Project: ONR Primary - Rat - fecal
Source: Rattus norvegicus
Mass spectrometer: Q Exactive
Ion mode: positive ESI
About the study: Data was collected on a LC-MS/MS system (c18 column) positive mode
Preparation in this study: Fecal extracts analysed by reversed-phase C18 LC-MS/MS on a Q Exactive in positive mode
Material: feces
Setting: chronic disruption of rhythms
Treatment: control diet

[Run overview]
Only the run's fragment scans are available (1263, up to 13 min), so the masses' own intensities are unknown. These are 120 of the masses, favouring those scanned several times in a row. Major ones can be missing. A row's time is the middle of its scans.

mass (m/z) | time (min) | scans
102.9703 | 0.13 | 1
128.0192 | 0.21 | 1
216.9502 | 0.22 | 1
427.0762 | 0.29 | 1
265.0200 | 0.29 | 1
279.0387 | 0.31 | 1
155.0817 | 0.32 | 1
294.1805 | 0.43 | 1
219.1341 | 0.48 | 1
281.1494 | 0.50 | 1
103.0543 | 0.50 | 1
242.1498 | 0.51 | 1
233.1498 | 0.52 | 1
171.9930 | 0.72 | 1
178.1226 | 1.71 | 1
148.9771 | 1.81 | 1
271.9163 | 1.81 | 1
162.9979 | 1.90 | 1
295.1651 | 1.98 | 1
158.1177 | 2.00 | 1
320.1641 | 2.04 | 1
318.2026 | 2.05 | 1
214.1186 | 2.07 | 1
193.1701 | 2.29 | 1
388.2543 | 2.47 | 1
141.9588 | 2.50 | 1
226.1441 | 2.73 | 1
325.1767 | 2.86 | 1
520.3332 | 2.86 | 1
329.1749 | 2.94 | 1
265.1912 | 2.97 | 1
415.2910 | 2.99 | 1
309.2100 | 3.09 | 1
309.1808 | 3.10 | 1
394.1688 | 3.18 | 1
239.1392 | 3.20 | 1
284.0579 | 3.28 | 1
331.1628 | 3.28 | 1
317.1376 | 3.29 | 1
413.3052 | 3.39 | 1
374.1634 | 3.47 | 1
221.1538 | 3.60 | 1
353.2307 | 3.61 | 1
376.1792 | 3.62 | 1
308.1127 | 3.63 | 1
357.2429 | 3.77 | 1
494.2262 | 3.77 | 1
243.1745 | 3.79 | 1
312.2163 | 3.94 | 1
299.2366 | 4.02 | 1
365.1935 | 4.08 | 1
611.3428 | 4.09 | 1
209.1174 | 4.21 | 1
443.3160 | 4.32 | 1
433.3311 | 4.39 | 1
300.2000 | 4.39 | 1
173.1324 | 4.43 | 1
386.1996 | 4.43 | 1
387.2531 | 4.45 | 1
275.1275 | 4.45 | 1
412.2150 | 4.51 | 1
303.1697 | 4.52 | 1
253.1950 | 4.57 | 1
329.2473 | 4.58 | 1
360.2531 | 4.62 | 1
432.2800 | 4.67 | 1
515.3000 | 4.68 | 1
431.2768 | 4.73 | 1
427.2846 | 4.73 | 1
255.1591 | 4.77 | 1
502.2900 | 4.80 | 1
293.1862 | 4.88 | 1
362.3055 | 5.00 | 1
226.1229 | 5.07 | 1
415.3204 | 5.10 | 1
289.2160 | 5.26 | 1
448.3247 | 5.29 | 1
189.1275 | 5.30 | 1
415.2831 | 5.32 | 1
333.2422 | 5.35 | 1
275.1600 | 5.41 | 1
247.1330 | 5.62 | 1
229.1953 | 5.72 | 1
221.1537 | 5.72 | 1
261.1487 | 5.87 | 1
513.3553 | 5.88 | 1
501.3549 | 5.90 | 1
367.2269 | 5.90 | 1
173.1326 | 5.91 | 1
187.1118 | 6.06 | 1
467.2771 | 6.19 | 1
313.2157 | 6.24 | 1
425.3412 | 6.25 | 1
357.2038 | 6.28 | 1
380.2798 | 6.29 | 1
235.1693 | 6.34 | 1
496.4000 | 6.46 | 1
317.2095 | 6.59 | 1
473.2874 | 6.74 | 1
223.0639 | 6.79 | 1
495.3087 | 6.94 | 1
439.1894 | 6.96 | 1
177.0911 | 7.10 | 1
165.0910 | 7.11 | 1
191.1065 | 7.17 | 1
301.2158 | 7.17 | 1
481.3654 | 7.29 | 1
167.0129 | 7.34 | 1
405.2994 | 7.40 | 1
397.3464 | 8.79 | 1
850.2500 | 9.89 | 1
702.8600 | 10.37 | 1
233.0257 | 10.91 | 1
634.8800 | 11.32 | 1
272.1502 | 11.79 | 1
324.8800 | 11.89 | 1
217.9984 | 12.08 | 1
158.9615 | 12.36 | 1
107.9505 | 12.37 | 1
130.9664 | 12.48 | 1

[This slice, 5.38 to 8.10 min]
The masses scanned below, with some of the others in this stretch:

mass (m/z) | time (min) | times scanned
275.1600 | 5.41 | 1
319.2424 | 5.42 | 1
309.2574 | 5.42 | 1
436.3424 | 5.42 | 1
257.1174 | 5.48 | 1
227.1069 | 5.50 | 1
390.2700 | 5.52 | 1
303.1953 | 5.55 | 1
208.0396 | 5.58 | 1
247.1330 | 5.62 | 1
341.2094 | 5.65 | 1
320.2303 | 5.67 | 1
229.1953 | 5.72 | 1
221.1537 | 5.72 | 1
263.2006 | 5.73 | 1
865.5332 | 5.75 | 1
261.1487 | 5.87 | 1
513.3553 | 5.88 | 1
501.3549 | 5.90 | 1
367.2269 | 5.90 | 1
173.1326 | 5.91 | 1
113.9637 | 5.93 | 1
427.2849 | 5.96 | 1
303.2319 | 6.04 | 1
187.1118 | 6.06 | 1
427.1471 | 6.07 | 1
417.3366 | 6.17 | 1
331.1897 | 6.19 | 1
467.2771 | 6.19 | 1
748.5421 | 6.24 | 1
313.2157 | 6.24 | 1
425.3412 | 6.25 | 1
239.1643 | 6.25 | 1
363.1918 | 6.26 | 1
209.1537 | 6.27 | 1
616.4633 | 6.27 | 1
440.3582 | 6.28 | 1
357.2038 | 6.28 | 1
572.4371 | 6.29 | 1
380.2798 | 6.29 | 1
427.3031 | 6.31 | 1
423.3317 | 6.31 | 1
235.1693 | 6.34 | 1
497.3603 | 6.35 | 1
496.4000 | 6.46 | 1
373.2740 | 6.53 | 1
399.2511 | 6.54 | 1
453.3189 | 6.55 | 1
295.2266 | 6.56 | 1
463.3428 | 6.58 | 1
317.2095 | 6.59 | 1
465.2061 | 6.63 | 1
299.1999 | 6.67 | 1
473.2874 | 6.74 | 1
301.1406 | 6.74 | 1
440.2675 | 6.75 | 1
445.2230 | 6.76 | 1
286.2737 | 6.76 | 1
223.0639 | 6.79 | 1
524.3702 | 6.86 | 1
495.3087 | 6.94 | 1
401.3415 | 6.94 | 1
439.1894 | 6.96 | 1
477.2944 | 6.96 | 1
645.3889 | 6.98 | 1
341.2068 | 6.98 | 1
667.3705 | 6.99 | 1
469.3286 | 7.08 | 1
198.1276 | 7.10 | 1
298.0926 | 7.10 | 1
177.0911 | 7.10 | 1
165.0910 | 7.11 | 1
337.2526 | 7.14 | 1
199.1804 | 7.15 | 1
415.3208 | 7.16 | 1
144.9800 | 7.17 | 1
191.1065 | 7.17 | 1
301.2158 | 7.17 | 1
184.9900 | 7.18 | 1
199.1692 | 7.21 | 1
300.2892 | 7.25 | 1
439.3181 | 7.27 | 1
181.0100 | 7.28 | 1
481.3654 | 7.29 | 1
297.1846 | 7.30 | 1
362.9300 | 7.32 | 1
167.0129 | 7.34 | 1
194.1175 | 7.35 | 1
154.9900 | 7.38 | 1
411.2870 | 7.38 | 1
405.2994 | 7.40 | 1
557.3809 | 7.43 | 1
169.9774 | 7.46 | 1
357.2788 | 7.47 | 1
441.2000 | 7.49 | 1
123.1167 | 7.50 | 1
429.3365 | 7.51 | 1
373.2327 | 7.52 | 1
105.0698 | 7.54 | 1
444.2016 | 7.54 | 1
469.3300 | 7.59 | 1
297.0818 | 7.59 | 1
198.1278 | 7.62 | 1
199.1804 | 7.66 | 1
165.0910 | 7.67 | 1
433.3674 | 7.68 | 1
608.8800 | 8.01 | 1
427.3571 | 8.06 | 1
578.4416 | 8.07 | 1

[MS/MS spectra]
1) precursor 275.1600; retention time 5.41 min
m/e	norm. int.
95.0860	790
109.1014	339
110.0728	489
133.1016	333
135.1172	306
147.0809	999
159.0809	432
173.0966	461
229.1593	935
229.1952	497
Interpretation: Low-mass fragments fit 135.1172 C10H15+, 133.1016 C10H13+, 109.1014 C8H13+, 95.0860 C7H11+.

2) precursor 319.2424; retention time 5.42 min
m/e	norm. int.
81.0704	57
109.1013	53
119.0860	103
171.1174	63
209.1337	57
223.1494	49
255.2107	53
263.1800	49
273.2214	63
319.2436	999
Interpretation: Composition C24H31+; not identified further. A better scan would help confirm this. Confidence 0.90.
Peak assignments: m/z 81.0704 C6H9+ | m/z 109.1013 C8H13+ | m/z 119.0860 C9H11+ | m/z 171.1174 C13H15+ | m/z 209.1337 C16H17+ | m/z 223.1494 C17H19+ (loss of C7H12) | m/z 255.2107 C19H27+ (loss of C5H4) | m/z 263.1800 C20H23+ (loss of C4H8) | m/z 319.2436 C24H31+ precursor

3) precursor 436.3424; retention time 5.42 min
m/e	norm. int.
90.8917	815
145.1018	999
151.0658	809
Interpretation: Composition C26H46NO4+; not identified further.

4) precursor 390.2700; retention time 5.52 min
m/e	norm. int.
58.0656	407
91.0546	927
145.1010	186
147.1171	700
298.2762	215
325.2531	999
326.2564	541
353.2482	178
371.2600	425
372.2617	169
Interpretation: Low-mass fragments fit 147.1171 C11H15+, 145.1010 C11H13+, 91.0546 C7H7+, 58.0656 C3H8N+.

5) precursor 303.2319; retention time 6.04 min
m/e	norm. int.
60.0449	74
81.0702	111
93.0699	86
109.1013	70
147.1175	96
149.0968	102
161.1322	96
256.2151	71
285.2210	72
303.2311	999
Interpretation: Composition C20H31O2+; not identified further. Confidence 0.99.
Peak assignments: m/z 81.0702 C6H9+ | m/z 93.0699 C7H9+ | m/z 109.1013 C8H13+ | m/z 147.1175 C11H15+ | m/z 149.0968 C10H13O+ | m/z 161.1322 C12H17+ | m/z 285.2210 C20H29O+ (loss of H2O) | m/z 303.2311 C20H31O2+ precursor

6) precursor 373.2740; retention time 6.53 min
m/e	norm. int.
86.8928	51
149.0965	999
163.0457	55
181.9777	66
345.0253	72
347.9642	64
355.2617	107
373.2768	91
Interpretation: Best ion formula, uncertain: C24H37O3+. Confidence 0.84.
Possible structures for C24H36O3 [M+H]+ (probability): C=CC(C)(CCC=C(C)C)OCC(=O)c1cc(C(C)C)c(O)c(C(C)C)c1: 0.09 | C=CC(C)(CCC=C(C)C)OCC(=O)c1cc(CCC)c(O)c(CCC)c1: 0.03 | not listed: 0.88
Peak assignments: m/z 149.0965 C10H13O+ | m/z 373.2768 C24H37O3+ precursor

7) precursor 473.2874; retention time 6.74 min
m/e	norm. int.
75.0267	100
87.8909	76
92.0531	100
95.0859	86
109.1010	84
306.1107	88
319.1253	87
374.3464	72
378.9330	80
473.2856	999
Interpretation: Best ion formula, uncertain: C26H42NaO6+. This ion alone may not settle the call.

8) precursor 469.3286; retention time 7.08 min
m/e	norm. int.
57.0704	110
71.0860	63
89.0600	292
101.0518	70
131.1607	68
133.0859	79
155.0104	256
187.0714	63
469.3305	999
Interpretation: Best ion formula, uncertain: C28H46NaO4+. A better scan would help confirm this. Confidence 0.75.
Peak assignments: m/z 57.0704 C4H9+ | m/z 71.0860 C5H11+ | m/z 469.3305 C28H46NaO4+ precursor

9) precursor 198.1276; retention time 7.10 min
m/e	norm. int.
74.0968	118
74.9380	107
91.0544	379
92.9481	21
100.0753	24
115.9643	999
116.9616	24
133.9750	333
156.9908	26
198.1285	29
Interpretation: Composition C14H16N+; not identified further. Some main peaks are unassigned, so the spectrum may be mixed.

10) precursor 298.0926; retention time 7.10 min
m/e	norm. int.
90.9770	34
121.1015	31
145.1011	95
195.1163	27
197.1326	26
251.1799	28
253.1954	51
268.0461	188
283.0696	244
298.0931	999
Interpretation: Best ion formula, uncertain: C13H16NO7+. The call may need more than this one scan. Confidence 0.53.
Possible structures for C13H15NO7 [M+H]+ (probability): O=C(O)CC(O)C(=O)NC(Cc1ccc(O)cc1)C(=O)O: 0.10 | O=C(CC(O)C(=O)O)NC(Cc1ccc(O)cc1)C(=O)O (in silico): 0.04 | not listed: 0.86
Peak assignments: m/z 121.1015 C9H13+ | m/z 145.1011 C11H13+ | m/z 268.0461 C11H10NO7+ (loss of C2H6) | m/z 283.0696 C12H13NO7+• | m/z 298.0931 C13H16NO7+ precursor

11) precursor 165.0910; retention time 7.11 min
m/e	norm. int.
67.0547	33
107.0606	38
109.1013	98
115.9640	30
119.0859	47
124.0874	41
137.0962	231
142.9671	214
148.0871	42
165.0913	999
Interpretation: Likely formula C10H12O2 ([M+H]+, ion C10H13O2+). Confidence 0.72.
Possible structures for C10H12O2 [M+H]+ (probability): Duroquinone, CC1=C(C)C(=O)C(C)=C(C)C1=O: 0.37 | CC1=C2CCC(C)C=C2OC1=O: 0.04 | not listed: 0.59
Peak assignments: m/z 67.0547 C5H7+ (loss of C5H6O2) | m/z 109.1013 C8H13+ (loss of C2O2) | m/z 119.0859 C9H11+ (loss of CH2O2) | m/z 137.0962 C9H13O+ (loss of CO) | m/z 165.0913 C10H13O2+ precursor

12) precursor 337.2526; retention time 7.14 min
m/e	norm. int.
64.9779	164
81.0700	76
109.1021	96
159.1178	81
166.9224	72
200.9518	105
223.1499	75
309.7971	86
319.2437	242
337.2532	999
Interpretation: Best ion formula, uncertain: C24H33O+. A better scan would help confirm this.

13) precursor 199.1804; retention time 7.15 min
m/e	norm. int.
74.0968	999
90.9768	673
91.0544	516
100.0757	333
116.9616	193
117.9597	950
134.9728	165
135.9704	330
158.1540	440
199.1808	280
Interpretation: Best ion formula, uncertain: C11H23N2O+.

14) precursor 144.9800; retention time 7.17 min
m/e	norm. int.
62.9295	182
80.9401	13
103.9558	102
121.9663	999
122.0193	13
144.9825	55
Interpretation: Reads as inorganic or metal-containing ion. A better scan would help confirm this. Confidence 0.78.

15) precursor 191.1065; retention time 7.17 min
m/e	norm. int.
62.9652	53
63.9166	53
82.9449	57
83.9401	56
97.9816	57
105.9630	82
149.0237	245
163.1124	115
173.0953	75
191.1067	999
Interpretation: Likely formula C12H14O2 ([M+H]+, ion C12H15O2+).

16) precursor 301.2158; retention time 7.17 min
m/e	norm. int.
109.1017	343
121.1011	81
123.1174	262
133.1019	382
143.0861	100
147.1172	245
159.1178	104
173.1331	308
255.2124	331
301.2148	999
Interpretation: Low-mass fragments fit 173.1331 C13H17+, 159.1178 C12H15+, 147.1172 C11H15+, 143.0861 C11H11+, 133.1019 C10H13+, 123.1174 C9H15+, 121.1011 C9H13+, 109.1017 C8H13+.

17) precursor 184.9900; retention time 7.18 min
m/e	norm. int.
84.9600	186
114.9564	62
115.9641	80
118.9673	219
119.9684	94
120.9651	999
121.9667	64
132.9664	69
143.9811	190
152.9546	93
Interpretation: Reads as inorganic or metal-containing ion. Confidence 0.80.

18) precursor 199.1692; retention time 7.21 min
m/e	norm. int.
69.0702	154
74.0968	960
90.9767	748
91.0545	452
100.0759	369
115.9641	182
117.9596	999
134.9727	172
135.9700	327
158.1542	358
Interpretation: Likely formula C12H22O2 ([M+H]+, ion C12H23O2+). Some main peaks are unassigned, so the spectrum may be mixed.

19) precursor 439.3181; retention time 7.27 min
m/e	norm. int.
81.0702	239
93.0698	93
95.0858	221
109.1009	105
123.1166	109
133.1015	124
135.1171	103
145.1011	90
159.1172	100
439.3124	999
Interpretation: Low-mass fragments fit 159.1172 C12H15+, 145.1011 C11H13+, 135.1171 C10H15+, 133.1015 C10H13+, 123.1166 C9H15+, 109.1009 C8H13+, 95.0858 C7H11+, 93.0698 C7H9+, 81.0702 C6H9+. Formula candidates: C22H48O6P+ 0.37; C24H43N2O5+ 0.10.

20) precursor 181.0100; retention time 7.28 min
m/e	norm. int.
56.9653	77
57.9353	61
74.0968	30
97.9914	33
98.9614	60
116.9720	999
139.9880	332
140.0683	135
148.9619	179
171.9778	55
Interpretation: Reads as inorganic or metal-containing ion. Confidence 0.80.

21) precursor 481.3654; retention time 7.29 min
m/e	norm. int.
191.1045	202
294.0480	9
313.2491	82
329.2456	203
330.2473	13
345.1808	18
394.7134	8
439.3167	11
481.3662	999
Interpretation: Likely formula C30H50O3 ([M+Na]+, ion C30H50NaO3+). Confidence 0.71.
Peak assignments: m/z 191.1045 C10H16NaO2+ | m/z 329.2456 C20H34NaO2+ | m/z 481.3662 C30H50NaO3+ precursor

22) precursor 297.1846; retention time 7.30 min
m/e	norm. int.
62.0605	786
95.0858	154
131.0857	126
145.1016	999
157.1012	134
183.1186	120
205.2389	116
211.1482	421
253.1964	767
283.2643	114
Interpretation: Best ion formula, uncertain: C20H25O2+. Confidence 0.75.
Peak assignments: m/z 95.0858 C7H11+ | m/z 131.0857 C10H11+ | m/z 145.1016 C11H13+ | m/z 157.1012 C12H13+ | m/z 211.1482 C16H19+ (loss of C4H6O2) | m/z 253.1964 C19H25+ (loss of CO2)

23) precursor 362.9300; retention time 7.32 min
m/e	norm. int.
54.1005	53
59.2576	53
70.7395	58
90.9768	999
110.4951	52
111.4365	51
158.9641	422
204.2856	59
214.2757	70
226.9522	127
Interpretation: Reads as salt cluster ion. Confidence 0.97.

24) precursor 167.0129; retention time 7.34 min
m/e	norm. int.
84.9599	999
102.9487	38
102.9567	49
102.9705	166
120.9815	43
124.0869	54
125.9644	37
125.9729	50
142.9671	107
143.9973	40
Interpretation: Reads as inorganic or metal-containing ion. Confidence 0.80.

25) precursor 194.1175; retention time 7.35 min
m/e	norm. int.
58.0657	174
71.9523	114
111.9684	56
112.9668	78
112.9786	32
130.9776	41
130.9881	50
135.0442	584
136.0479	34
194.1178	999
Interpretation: Likely formula C11H16NO2 ([M]+, ion C11H16NO2+). Confidence 0.80.
Possible structures for C11H16NO2 [M]+ (probability): (4-carboxyphenyl)methyl-trimethylazanium, C[N+](C)(C)Cc1ccc(C(=O)O)cc1: 0.48 | (3-carboxyphenyl)methyl-trimethylazanium, C[N+](C)(C)Cc1cccc(C(=O)O)c1: 0.03 | not listed: 0.49
Peak assignments: m/z 58.0657 C3H8N+ | m/z 135.0442 C8H7O2+ (loss of C3H9N) | m/z 194.1178 C11H16NO2+ precursor

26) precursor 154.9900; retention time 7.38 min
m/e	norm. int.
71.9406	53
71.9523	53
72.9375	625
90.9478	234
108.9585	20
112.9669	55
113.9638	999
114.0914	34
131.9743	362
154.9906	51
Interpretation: Reads as inorganic or metal-containing ion. Confidence 0.80.

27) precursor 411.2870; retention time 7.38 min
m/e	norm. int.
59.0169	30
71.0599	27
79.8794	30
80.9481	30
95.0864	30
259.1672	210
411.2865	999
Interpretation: Likely formula C25H40O3 ([M+Na]+, ion C25H40NaO3+). Confidence 0.76.
Possible structures for C25H40O3 [M+Na]+ (probability): CCC1CC(CC)C2C3CC(CC3C(=O)OCOCC3(C)CC4CCC3C4)C12: 0.12 | CCC1CC(CC)C2C3CC(CC3C(=O)OCOC3(CC)CC4CCC3C4)C12: 0.10 | not listed: 0.78
Peak assignments: m/z 95.0864 C7H11+ | m/z 259.1672 C15H24NaO2+ | m/z 411.2865 C25H40NaO3+ precursor

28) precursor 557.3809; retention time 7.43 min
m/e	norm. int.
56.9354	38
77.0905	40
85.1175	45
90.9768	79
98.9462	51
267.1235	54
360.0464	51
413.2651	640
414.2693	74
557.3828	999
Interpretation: Best ion formula, uncertain: C32H54NaO6+. Confidence 0.54.
Peak assignments: m/z 267.1235 C14H19O5+ | m/z 413.2651 C24H38NaO4+ | m/z 557.3828 C32H54NaO6+ precursor

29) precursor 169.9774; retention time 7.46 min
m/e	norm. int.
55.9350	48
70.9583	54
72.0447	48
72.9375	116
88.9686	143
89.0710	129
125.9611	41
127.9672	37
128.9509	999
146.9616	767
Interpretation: Reads as inorganic or metal-containing ion. Confidence 0.80.

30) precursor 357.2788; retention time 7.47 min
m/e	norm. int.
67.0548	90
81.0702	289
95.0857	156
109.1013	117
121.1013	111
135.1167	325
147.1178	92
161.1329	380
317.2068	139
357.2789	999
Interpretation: Composition C24H37O2+; not identified further. Confidence 0.99.
Peak assignments: m/z 67.0548 C5H7+ | m/z 81.0702 C6H9+ | m/z 95.0857 C7H11+ | m/z 109.1013 C8H13+ | m/z 121.1013 C9H13+ | m/z 135.1167 C10H15+ | m/z 147.1178 C11H15+ | m/z 161.1329 C12H17+ | m/z 357.2789 C24H37O2+ precursor

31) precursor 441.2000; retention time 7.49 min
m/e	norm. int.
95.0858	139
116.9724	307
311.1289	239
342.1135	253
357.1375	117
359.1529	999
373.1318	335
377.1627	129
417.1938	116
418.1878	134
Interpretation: Low-mass fragments fit 95.0858 C7H11+.

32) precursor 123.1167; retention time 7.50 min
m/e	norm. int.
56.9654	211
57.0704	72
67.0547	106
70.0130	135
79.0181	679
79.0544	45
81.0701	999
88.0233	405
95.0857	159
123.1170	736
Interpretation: Best ion formula, uncertain: C9H15+.

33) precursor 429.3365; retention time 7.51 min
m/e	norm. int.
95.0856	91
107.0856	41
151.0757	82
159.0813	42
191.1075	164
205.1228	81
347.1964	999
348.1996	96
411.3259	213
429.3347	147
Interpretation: Composition C28H45O3+; not identified further. Some main peaks are unassigned, so the spectrum may be mixed.

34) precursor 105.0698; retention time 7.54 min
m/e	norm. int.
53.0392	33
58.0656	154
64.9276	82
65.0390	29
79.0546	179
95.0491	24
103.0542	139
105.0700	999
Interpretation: Composition C8H9+; not identified further.

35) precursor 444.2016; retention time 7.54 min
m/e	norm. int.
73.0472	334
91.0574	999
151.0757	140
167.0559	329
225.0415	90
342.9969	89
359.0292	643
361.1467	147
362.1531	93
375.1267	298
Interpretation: No annotation.

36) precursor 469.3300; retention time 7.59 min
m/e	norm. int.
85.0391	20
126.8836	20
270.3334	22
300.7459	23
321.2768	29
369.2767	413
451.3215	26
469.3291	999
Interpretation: Likely formula C28H46O4 ([M+Na]+, ion C28H46NaO4+). Confidence 0.72.
Peak assignments: m/z 321.2768 C19H38NaO2+ | m/z 369.2767 C23H38NaO2+ | m/z 469.3291 C28H46NaO4+ precursor

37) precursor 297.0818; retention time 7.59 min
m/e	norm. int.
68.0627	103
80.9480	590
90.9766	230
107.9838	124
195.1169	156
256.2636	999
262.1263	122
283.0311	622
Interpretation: Reads as metal adduct ion. A better scan would help confirm this. Confidence 0.75.

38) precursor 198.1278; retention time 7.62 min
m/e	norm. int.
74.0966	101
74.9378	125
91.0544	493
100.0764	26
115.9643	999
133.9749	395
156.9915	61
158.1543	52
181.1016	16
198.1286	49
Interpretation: Composition C14H16N+; not identified further. Some main peaks are unassigned, so the spectrum may be mixed.

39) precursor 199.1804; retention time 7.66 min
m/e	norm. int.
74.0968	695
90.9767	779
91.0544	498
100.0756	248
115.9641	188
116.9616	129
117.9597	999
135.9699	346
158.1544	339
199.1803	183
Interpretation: Best ion formula, uncertain: C11H23N2O+. Some main peaks are unassigned, so the spectrum may be mixed.

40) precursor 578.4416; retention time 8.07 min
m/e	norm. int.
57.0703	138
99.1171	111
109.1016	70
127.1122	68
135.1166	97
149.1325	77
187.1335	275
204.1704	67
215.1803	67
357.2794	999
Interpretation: Best ion formula, uncertain: C34H60NO6+. Confidence 0.85.
Peak assignments: m/z 57.0703 C4H9+ | m/z 99.1171 C7H15+ | m/z 109.1016 C8H13+ | m/z 127.1122 C8H15O+ | m/z 135.1166 C10H15+ | m/z 149.1325 C11H17+ | m/z 187.1335 C10H19O3+ | m/z 215.1803 C16H23+ | m/z 357.2794 C24H37O2+

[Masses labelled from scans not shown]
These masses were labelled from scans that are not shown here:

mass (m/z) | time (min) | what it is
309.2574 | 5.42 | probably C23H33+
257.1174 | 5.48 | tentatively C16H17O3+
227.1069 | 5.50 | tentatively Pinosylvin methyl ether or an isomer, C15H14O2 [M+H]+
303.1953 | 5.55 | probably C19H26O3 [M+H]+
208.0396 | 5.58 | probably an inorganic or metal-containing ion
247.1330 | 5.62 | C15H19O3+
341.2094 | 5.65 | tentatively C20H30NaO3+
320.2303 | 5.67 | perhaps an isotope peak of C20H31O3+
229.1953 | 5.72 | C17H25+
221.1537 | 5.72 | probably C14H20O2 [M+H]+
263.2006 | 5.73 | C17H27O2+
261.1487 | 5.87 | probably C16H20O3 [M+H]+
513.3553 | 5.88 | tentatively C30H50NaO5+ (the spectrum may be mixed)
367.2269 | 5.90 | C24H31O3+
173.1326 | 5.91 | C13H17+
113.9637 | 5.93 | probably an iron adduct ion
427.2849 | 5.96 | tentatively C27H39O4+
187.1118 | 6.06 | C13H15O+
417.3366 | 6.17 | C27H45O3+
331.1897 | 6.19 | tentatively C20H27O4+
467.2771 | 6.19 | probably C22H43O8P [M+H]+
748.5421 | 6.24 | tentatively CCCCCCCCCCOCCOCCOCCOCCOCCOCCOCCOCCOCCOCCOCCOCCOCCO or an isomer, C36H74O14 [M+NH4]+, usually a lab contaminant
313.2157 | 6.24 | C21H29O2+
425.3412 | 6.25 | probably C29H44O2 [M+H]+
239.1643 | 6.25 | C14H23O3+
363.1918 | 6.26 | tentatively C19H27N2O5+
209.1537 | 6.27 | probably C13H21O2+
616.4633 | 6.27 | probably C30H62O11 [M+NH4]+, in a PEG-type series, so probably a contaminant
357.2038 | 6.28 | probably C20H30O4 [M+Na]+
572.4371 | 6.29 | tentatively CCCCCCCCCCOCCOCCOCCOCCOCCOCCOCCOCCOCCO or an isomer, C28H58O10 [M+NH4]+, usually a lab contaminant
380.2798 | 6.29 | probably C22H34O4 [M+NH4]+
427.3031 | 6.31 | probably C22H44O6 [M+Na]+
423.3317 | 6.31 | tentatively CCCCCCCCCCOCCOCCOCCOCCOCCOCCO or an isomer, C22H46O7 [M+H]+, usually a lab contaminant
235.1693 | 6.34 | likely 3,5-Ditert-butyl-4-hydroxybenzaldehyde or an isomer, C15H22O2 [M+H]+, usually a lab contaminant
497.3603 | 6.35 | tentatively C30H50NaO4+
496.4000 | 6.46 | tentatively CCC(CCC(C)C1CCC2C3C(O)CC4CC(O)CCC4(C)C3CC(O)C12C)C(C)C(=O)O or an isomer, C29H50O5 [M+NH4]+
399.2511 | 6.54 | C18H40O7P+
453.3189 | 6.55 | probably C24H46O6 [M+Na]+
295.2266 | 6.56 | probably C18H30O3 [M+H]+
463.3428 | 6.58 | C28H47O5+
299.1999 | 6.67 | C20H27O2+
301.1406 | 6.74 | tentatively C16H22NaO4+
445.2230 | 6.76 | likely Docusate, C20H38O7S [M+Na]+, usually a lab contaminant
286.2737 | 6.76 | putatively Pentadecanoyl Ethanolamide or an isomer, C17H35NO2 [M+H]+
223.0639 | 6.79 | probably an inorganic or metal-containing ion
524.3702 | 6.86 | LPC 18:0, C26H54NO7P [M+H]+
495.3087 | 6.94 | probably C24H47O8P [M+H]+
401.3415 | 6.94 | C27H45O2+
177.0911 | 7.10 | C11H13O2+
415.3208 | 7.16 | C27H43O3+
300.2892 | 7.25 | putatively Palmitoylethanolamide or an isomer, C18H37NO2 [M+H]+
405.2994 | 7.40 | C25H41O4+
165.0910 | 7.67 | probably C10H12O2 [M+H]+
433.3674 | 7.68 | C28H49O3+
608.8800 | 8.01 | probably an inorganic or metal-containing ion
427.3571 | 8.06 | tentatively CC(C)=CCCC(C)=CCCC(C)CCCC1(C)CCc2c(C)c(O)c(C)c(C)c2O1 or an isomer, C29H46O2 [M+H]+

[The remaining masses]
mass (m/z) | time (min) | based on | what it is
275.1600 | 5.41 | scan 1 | unlabelled
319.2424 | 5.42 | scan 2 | probably C24H31+
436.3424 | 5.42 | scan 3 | probably C26H46NO4+
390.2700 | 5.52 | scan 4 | unlabelled
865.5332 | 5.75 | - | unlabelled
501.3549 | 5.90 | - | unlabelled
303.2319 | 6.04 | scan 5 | C20H31O2+
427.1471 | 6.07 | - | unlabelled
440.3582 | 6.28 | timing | probably [M+NH4]+ of the molecule that gives 423.3317 (tentatively CCCCCCCCCCOCCOCCOCCOCCOCCOCCO or an isomer), usually a lab contaminant
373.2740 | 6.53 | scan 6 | tentatively C24H37O3+
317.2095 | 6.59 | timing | probably [M+Na]+ of the molecule that gives 295.2266 (C18H30O3)
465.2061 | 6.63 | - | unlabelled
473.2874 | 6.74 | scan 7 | tentatively C26H42NaO6+
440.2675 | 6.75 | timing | probably [M+NH4]+ of the molecule that gives 445.2230 (likely Docusate), usually a lab contaminant
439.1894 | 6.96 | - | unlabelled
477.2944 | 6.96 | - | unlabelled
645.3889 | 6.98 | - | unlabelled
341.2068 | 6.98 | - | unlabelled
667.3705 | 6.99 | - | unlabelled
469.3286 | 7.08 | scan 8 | tentatively C28H46NaO4+
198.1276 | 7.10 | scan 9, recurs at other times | probably C14H16N+ (the spectrum may be mixed) (perhaps background, or a peak's tail)
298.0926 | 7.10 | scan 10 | tentatively C13H16NO7+
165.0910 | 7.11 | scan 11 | probably C10H12O2 [M+H]+
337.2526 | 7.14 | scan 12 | tentatively C24H33O+
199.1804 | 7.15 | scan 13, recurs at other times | tentatively C11H23N2O+ (perhaps background, or a peak's tail)
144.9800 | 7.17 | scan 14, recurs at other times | probably an inorganic or metal-containing ion (perhaps background, or a peak's tail)
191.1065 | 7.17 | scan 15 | probably C12H14O2 [M+H]+
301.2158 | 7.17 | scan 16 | unlabelled
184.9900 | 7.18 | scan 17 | probably an inorganic or metal-containing ion
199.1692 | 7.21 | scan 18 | probably C12H22O2 [M+H]+ (the spectrum may be mixed)
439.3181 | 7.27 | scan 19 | unlabelled
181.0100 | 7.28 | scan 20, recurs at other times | probably an inorganic or metal-containing ion (perhaps background, or a peak's tail)
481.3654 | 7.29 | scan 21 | probably C30H50O3 [M+Na]+
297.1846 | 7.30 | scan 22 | tentatively C20H25O2+
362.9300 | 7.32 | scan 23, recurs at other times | probably a salt cluster ion (perhaps background, or a peak's tail)
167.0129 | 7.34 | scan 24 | probably an inorganic or metal-containing ion
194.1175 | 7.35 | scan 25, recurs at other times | probably C11H16NO2 [M]+ (perhaps background, or a peak's tail)
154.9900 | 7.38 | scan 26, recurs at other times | probably an inorganic or metal-containing ion (perhaps background, or a peak's tail)
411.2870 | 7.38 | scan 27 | probably C25H40O3 [M+Na]+
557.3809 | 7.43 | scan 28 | tentatively C32H54NaO6+
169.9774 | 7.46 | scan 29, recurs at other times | probably an inorganic or metal-containing ion (perhaps background, or a peak's tail)
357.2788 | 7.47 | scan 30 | C24H37O2+
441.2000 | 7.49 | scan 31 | unlabelled
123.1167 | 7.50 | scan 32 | tentatively C9H15+
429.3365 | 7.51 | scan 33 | probably C28H45O3+ (the spectrum may be mixed)
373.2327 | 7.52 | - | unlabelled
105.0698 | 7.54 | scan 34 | probably C8H9+
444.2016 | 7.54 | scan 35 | unlabelled
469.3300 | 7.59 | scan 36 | probably C28H46O4 [M+Na]+
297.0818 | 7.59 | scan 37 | probably a metal adduct ion
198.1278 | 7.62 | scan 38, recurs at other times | probably C14H16N+ (the spectrum may be mixed) (perhaps background, or a peak's tail)
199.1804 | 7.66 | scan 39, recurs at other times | tentatively C11H23N2O+ (the spectrum may be mixed) (perhaps background, or a peak's tail)
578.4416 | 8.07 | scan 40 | tentatively C34H60NO6+

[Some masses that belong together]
- At 6.31 min, 2 masses probably come from one molecule, tentatively CCCCCCCCCCOCCOCCOCCOCCOCCOCCO or an isomer (C22H46O7), usually a lab contaminant: 423.3317 [M+H]+ and 440.3582 [M+NH4]+.
- At 6.56 min, 2 masses probably come from one molecule, C18H30O3: 295.2266 [M+H]+ and 317.2095 [M+Na]+.
- At 6.76 min, 2 masses probably come from one molecule, likely Docusate (C20H38O7S), usually a lab contaminant: 445.2230 [M+Na]+ and 440.2675 [M+NH4]+.